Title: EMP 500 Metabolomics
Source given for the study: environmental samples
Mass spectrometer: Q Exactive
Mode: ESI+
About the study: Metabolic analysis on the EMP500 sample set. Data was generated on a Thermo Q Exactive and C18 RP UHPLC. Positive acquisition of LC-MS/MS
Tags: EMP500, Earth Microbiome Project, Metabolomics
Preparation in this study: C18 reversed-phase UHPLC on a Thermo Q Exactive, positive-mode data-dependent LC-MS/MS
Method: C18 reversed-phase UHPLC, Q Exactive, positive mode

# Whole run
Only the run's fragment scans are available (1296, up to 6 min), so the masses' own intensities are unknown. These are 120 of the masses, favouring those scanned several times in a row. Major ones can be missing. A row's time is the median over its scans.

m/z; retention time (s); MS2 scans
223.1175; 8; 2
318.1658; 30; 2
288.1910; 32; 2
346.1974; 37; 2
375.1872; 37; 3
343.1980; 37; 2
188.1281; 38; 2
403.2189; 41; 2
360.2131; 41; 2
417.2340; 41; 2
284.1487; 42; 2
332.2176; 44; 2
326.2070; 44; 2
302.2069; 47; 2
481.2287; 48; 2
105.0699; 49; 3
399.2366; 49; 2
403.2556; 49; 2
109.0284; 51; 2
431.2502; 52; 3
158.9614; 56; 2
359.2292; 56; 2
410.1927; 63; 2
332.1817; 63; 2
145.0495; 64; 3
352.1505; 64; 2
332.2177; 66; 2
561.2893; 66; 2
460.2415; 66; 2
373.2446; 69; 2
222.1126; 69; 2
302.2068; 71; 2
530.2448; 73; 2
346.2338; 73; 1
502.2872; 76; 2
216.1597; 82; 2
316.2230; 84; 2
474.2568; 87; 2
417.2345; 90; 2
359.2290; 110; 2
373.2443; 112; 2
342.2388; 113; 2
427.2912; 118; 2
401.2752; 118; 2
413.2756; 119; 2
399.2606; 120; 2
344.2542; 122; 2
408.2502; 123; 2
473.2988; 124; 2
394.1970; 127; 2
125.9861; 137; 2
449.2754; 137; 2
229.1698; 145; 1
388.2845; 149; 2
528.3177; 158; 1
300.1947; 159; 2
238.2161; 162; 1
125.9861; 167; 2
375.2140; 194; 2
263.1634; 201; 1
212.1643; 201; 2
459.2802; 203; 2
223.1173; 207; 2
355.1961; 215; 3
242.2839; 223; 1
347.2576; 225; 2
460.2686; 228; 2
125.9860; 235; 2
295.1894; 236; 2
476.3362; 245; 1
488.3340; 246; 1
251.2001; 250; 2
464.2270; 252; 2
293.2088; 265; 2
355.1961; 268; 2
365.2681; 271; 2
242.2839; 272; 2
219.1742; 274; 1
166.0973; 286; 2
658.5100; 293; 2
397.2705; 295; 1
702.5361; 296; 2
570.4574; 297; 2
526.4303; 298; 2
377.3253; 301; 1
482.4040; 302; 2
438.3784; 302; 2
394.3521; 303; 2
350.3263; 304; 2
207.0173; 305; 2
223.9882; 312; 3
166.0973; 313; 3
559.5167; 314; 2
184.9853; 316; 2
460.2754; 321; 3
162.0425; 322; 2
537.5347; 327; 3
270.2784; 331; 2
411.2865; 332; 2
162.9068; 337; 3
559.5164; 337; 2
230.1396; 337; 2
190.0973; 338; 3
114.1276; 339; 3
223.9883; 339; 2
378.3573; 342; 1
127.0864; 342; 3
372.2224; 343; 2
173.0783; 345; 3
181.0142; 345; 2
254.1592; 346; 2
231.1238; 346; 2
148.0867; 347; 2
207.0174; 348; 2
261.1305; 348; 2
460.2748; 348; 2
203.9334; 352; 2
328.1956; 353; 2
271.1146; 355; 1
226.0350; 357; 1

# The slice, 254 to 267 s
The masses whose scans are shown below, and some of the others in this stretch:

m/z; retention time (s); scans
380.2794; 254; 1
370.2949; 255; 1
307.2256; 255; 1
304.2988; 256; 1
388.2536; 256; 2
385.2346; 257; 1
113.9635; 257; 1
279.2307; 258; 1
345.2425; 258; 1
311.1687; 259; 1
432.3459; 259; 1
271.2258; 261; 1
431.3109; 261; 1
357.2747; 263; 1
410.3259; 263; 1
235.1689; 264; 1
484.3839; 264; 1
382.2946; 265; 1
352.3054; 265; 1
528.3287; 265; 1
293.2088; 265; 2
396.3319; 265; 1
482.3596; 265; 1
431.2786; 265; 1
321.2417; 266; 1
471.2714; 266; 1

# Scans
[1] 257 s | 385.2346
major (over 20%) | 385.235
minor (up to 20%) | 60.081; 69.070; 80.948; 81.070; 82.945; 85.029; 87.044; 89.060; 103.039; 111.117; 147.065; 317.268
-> Tentative composition C22H34NaO4+.
Chance of each structure for C22H34O4 [M+Na]+:
  CCCCC=CCCCCCCCCCC1=C(O)C(=O)C=C(OC)C1=O, p=13%
  CCCCC=CCCCCCCCCCC1=C(O)C(=O)C(C)=C(O)C1=O, p=4%
  none of these, p=83%
Assigned peaks:
  69.070: C5H9+
  81.070: C6H9+
  85.029: C4H5O2+
  87.044: C4H7O2+
  103.039: C4H7O3+
  111.117: C8H15+
  147.065: C6H11O4+
  385.235: C22H34NaO4+ precursor

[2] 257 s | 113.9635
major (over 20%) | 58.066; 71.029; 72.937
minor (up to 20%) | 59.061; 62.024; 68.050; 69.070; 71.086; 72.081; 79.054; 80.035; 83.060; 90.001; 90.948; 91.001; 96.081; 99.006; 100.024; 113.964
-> Unknown.

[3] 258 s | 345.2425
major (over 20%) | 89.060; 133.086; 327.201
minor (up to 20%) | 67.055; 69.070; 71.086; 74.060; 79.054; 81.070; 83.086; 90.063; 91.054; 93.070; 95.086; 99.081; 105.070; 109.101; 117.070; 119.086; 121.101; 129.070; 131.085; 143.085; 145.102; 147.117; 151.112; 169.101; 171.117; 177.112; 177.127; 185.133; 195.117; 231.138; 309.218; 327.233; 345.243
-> Ion formula C22H33O3+; adduct and structure open.
Assigned peaks:
  67.055: C5H7+
  69.070: C5H9+
  71.086: C5H11+
  79.054: C6H7+
  81.070: C6H9+
  83.086: C6H11+
  91.054: C7H7+
  93.070: C7H9+
  95.086: C7H11+
  99.081: C6H11O+
  105.070: C8H9+
  109.101: C8H13+
  117.070: C9H9+
  119.086: C9H11+
  121.101: C9H13+
  129.070: C10H9+
  131.085: C10H11+
  143.085: C11H11+
  145.102: C11H13+
  147.117: C11H15+
  151.112: C10H15O+
  169.101: C13H13+
  171.117: C13H15+
  177.127: C12H17O+
  185.133: C14H17+
  231.138: C15H19O2+
  327.233: C22H31O2+
  345.243: C22H33O3+ precursor

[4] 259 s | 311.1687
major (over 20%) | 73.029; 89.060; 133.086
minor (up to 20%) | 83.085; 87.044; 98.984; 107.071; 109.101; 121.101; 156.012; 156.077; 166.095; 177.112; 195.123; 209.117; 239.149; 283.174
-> [M+H]+ of C13H26O8, probably O=COCCOCCOCCOCCOCCOCCO.
Chance of each structure for C13H26O8 [M+H]+:
  O=COCCOCCOCCOCCOCCOCCO, p=71%
  O=C(O)CCOCCOCCOCCOCCOCCO, p=3%
  none of these, p=26%
Assigned peaks:
  73.029: C3H5O2+
  89.060: C4H9O2+
  133.086: C6H13O3+
  177.112: C8H17O4+
  239.149: C10H23O6+
  283.174: C12H27O7+

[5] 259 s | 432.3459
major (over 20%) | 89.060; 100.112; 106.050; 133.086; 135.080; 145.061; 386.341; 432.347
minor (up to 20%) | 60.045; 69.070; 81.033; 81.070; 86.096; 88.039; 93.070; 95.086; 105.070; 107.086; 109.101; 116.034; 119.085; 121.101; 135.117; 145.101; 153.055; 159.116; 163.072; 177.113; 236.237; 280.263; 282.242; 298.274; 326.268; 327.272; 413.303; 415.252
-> Tentative composition C27H46NO3+.
Assigned peaks:
  60.045: C2H6NO+
  69.070: C5H9+
  81.033: C5H5O+
  81.070: C6H9+
  86.096: C5H12N+
  88.039: C3H6NO2+
  93.070: C7H9+
  95.086: C7H11+
  100.112: C6H14N+
  105.070: C8H9+
  106.050: C3H8NO3+
  107.086: C8H11+
  109.101: C8H13+
  116.034: C4H6NO3+
  119.085: C9H11+
  121.101: C9H13+
  135.080: C9H11O+
  135.117: C10H15+
  145.101: C11H13+
  153.055: C8H9O3+
  159.116: C12H15+
  236.237: C16H30N+
  280.263: C18H34NO+
  282.242: C17H32NO2+
  298.274: C18H36NO2+
  326.268: C19H36NO3+
  386.341: C26H44NO+
  432.347: C27H46NO3+ precursor

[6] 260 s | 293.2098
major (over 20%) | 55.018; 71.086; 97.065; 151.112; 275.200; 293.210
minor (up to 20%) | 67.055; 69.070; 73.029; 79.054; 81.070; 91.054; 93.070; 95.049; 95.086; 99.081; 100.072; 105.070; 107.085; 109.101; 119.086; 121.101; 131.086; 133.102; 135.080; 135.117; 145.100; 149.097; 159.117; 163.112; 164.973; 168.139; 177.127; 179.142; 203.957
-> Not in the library, but it fragments like FA 18:3;O offset by -2.0157 = -H2. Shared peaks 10, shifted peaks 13. Formula C18H28O3, [M+H]+. The scaffold is a hypothesis.
Assigned peaks:
  67.055: C5H7+
  69.070: C5H9+
  71.086: C5H11+
  79.054: C6H7+
  81.070: C6H9+
  91.054: C7H7+
  93.070: C7H9+
  95.049: C6H7O+
  95.086: C7H11+
  97.065: C6H9O+
  99.081: C6H11O+
  105.070: C8H9+
  107.085: C8H11+
  109.101: C8H13+
  119.086: C9H11+
  121.101: C9H13+
  131.086: C10H11+
  133.102: C10H13+
  135.080: C9H11O+
  135.117: C10H15+
  145.100: C11H13+
  149.097: C10H13O+
  151.112: C10H15O+
  159.117: C12H15+
  163.112: C11H15O+
  177.127: C12H17O+
  275.200: C18H27O2+
  293.210: C18H29O3+ precursor

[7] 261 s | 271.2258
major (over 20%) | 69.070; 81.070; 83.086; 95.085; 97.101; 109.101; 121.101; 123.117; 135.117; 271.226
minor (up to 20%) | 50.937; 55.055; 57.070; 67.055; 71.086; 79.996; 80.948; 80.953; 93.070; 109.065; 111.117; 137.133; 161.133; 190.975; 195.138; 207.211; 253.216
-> Ion formula C16H31O3+; adduct and structure open.
Assigned peaks:
  55.055: C4H7+
  57.070: C4H9+
  67.055: C5H7+
  69.070: C5H9+
  71.086: C5H11+
  81.070: C6H9+
  83.086: C6H11+
  93.070: C7H9+
  95.085: C7H11+
  97.101: C7H13+
  109.065: C7H9O+
  109.101: C8H13+
  111.117: C8H15+
  121.101: C9H13+
  123.117: C9H15+
  135.117: C10H15+
  137.133: C10H17+
  207.211: C15H27+
  253.216: C16H29O2+
  271.226: C16H31O3+ precursor

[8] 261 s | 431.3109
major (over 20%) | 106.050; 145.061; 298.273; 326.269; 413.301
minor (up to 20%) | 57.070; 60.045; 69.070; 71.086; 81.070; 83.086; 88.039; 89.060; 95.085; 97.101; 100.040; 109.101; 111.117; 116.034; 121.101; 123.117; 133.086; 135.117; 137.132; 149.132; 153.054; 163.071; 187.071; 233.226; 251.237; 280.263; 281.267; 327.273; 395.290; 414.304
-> Ion C22H43N2O6+, likely [M+H]+ of C22H42N2O6; structure open.
Assigned peaks:
  60.045: C2H6NO+
  69.070: C5H9+
  81.070: C6H9+
  83.086: C6H11+
  88.039: C3H6NO2+
  95.085: C7H11+
  97.101: C7H13+
  106.050: C3H8NO3+
  116.034: C4H6NO3+
  135.117: C10H15+
  145.061: C5H9N2O3+
  163.071: C5H11N2O4+
  187.071: C7H11N2O4+
  233.226: C17H29+
  251.237: C17H31O+
  280.263: C18H34NO+
  298.273: C18H36NO2+
  326.269: C19H36NO3+
  395.290: C22H39N2O4+
  413.301: C22H41N2O5+

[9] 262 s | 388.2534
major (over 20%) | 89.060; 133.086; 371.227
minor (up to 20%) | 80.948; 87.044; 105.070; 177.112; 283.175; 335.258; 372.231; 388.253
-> [M+NH4]+ of C16H34O9, probably Octaethylene glycol, OCCOCCOCCOCCOCCOCCOCCOCCO.
Chance of each structure for C16H34O9 [M+NH4]+:
  Octaethylene glycol, OCCOCCOCCOCCOCCOCCOCCOCCO, p=90%
  none of these, p=10%
Assigned peaks:
  87.044: C4H7O2+
  89.060: C4H9O2+
  133.086: C6H13O3+
  177.112: C8H17O4+
  371.227: C16H35O9+
  388.253: C16H38NO9+ precursor

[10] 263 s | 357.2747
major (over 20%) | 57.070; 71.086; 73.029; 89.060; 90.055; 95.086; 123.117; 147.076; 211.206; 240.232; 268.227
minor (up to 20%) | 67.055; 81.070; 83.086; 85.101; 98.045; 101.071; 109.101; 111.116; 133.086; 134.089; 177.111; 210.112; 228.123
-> Ion C19H37N2O4+, likely [M+H]+ of C19H36N2O4; structure open.
Chance of each structure for C19H36N2O4 [M+H]+:
  CCCCCCCCCCCCCC(=O)NCC(=O)NC(C)C(=O)O (in silico), p=13%
  CCCCCCCCCCCCCC(=O)NC(C)C(=O)NCC(=O)O (in silico), p=9%
  none of these, p=78%
Assigned peaks:
  57.070: C4H9+
  71.086: C5H11+
  73.029: C3H5O2+
  81.070: C6H9+
  83.086: C6H11+
  85.101: C6H13+
  90.055: C3H8NO2+
  95.086: C7H11+
  101.071: C4H9N2O+
  109.101: C8H13+
  111.116: C8H15+
  123.117: C9H15+
  147.076: C5H11N2O3+
  211.206: C14H27O+
  228.123: C11H18NO4+
  240.232: C15H30NO+
  268.227: C16H30NO2+

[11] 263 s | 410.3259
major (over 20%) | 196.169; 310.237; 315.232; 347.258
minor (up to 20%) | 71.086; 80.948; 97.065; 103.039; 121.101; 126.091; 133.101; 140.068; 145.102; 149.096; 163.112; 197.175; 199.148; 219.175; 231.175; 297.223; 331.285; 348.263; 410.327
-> Ion formula C24H44NO4+; adduct and structure open.
Assigned peaks:
  126.091: C7H12NO+
  163.112: C11H15O+
  196.169: C12H22NO+
  310.237: C18H32NO3+
  315.232: C21H31O2+
  347.258: C22H35O3+
  410.327: C24H44NO4+ precursor

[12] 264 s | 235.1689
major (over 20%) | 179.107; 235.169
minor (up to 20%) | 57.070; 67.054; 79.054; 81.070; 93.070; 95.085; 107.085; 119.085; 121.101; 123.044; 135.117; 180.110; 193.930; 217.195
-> [M+H]+ of C15H22O2, probably 3,5-Ditert-butyl-4-hydroxybenzaldehyde, CC(C)(C)c1cc(C=O)cc(C(C)(C)C)c1O.
Chance of each structure for C15H22O2 [M+H]+:
  3,5-Ditert-butyl-4-hydroxybenzaldehyde, CC(C)(C)c1cc(C=O)cc(C(C)(C)C)c1O, p=86%
  3,5-Di-tert-butylsalicylaldehyde, CC(C)(C)c1cc(C=O)c(O)c(C(C)(C)C)c1, p=6%
  none of these, p=8%
Assigned peaks:
  57.070: C4H9+
  67.054: C5H7+
  81.070: C6H9+
  93.070: C7H9+
  121.101: C9H13+
  123.044: C7H7O2+
  179.107: C11H15O2+
  235.169: C15H23O2+ precursor

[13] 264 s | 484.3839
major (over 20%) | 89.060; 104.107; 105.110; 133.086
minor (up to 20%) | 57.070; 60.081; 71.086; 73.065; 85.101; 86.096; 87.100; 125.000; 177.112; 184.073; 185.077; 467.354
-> Ion formula C24H54NO8+; adduct and structure open.
Assigned peaks:
  57.070: C4H9+
  71.086: C5H11+
  85.101: C6H13+
  89.060: C4H9O2+
  133.086: C6H13O3+
  177.112: C8H17O4+

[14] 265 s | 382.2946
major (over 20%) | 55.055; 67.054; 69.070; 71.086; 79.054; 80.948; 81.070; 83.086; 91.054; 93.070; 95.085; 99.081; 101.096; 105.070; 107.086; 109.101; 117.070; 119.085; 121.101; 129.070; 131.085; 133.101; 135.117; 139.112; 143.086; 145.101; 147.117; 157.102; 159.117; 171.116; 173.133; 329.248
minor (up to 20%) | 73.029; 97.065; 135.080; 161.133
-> Ion C22H40NO4+, likely [M+NH4]+ of C22H36O4; structure open.
Assigned peaks:
  55.055: C4H7+
  67.054: C5H7+
  69.070: C5H9+
  71.086: C5H11+
  73.029: C3H5O2+
  79.054: C6H7+
  81.070: C6H9+
  83.086: C6H11+
  91.054: C7H7+
  93.070: C7H9+
  95.085: C7H11+
  97.065: C6H9O+
  99.081: C6H11O+
  101.096: C6H13O+
  105.070: C8H9+
  107.086: C8H11+
  109.101: C8H13+
  117.070: C9H9+
  119.085: C9H11+
  121.101: C9H13+
  129.070: C10H9+
  131.085: C10H11+
  133.101: C10H13+
  135.080: C9H11O+
  135.117: C10H15+
  139.112: C9H15O+
  143.086: C11H11+
  145.101: C11H13+
  147.117: C11H15+
  157.102: C12H13+
  159.117: C12H15+
  161.133: C12H17+
  171.116: C13H15+
  173.133: C13H17+
  329.248: C22H33O2+

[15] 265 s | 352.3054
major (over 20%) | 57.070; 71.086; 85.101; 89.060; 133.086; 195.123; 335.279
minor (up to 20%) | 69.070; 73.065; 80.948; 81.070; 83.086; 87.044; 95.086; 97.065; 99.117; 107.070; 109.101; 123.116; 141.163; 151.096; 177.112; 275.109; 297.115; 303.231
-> Ion C18H42NO5+, likely [M+NH4]+ of C18H38O5; structure open. Likely class: Organooxygen compounds.
Chance of each structure for C18H38O5 [M+NH4]+:
  2-[2-[2-(2-decoxyethoxy)ethoxy]ethoxy]ethanol, CCCCCCCCCCOCCOCCOCCOCCO, p=37%
  2-[2-[2-[2-(8-methylnonoxy)ethoxy]ethoxy]ethoxy]ethanol, CC(C)CCCCCCCOCCOCCOCCOCCO, p=5%
  none of these, p=58%
Assigned peaks:
  57.070: C4H9+
  69.070: C5H9+
  71.086: C5H11+
  85.101: C6H13+
  87.044: C4H7O2+
  151.096: C6H15O4+
  195.123: C8H19O5+
  335.279: C18H39O5+

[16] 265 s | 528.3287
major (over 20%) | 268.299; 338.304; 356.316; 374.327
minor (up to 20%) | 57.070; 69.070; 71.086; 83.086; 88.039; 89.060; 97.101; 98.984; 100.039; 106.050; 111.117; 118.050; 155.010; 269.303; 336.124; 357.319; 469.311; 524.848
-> Candidate ion formulas, none certain: C24H51NO9P+, score 0.72. If right, neutral C24H50NO9P, [M+H]+. Assuming C24H51NO9P+: assigned ions: 374.327 C21H44NO4+, 356.316 C21H42NO3+, 338.304 C21H40NO2+, 268.299 C18H38N+, 118.050 C4H8NO3+, 106.050 C3H8NO3+, 100.039 C4H6NO2+, 98.984 H4O4P+, 97.101 C7H13+, 88.039 C3H6NO2+, 83.086 C6H11+, 69.070 C5H9+.

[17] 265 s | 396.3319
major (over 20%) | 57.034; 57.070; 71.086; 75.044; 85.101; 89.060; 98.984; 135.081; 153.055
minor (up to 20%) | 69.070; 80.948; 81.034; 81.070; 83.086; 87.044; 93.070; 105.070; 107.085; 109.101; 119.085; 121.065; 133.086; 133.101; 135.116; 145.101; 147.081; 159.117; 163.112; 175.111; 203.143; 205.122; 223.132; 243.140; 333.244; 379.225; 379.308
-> Ion C20H46NO6+, likely [M+NH4]+ of C20H42O6; structure open. This scan alone may not settle the call.
Chance of each structure for C20H42O6 [M+NH4]+:
  2-[2-[2-[2-(2-decoxyethoxy)ethoxy]ethoxy]ethoxy]ethanol, CCCCCCCCCCOCCOCCOCCOCCOCCO, p=37%
  CCCCC(C)CCCCOCCOCCOCCOCCOCCO, p=4%
  CCCCCCC(C)CCOCCOCCOCCOCCOCCO, p=3%
  CC(C)CCCCCCCOCCOCCOCCOCCOCCO, p=3%
  CCCCCC(C)CCCOCCOCCOCCOCCOCCO, p=3%
  none of these, p=50%
Assigned peaks:
  57.034: C3H5O+
  57.070: C4H9+
  69.070: C5H9+
  71.086: C5H11+
  75.044: C3H7O2+
  81.034: C5H5O+
  81.070: C6H9+
  83.086: C6H11+
  85.101: C6H13+
  87.044: C4H7O2+
  89.060: C4H9O2+
  93.070: C7H9+
  105.070: C8H9+
  107.085: C8H11+
  109.101: C8H13+
  119.085: C9H11+
  121.065: C8H9O+
  133.086: C6H13O3+
  133.101: C10H13+
  135.081: C9H11O+
  135.116: C10H15+
  145.101: C11H13+
  147.081: C10H11O+
  159.117: C12H15+
  163.112: C11H15O+
  175.111: C12H15O+
  203.143: C14H19O+

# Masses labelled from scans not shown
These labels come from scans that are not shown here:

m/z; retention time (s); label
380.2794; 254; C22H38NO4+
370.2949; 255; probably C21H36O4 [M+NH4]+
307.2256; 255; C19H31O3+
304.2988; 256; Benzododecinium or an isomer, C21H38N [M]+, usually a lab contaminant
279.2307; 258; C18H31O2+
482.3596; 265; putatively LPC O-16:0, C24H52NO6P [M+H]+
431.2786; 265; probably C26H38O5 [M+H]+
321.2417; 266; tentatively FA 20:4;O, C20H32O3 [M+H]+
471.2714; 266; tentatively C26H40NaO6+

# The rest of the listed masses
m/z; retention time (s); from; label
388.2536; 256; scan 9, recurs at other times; likely Octaethylene glycol, C16H34O9 [M+NH4]+, usually a lab contaminant (perhaps background, or a peak's tail)
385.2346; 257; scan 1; tentatively C22H34NaO4+
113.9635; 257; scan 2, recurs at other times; unknown (perhaps background, or a peak's tail)
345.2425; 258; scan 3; C22H33O3+
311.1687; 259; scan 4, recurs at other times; likely O=COCCOCCOCCOCCOCCOCCO, C13H26O8 [M+H]+, usually a lab contaminant (perhaps background, or a peak's tail)
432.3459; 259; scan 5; tentatively C27H46NO3+
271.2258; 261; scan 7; C16H31O3+
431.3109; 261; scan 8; probably C22H42N2O6 [M+H]+
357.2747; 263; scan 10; probably C19H36N2O4 [M+H]+
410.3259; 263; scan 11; C24H44NO4+
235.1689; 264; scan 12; likely 3,5-Ditert-butyl-4-hydroxybenzaldehyde, C15H22O2 [M+H]+, usually a lab contaminant
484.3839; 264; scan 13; C24H54NO8+
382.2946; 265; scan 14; probably C22H36O4 [M+NH4]+
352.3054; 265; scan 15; probably C18H38O5 [M+NH4]+
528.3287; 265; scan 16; unknown
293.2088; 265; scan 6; probably C18H28O3 [M+H]+
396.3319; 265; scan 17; probably C20H42O6 [M+NH4]+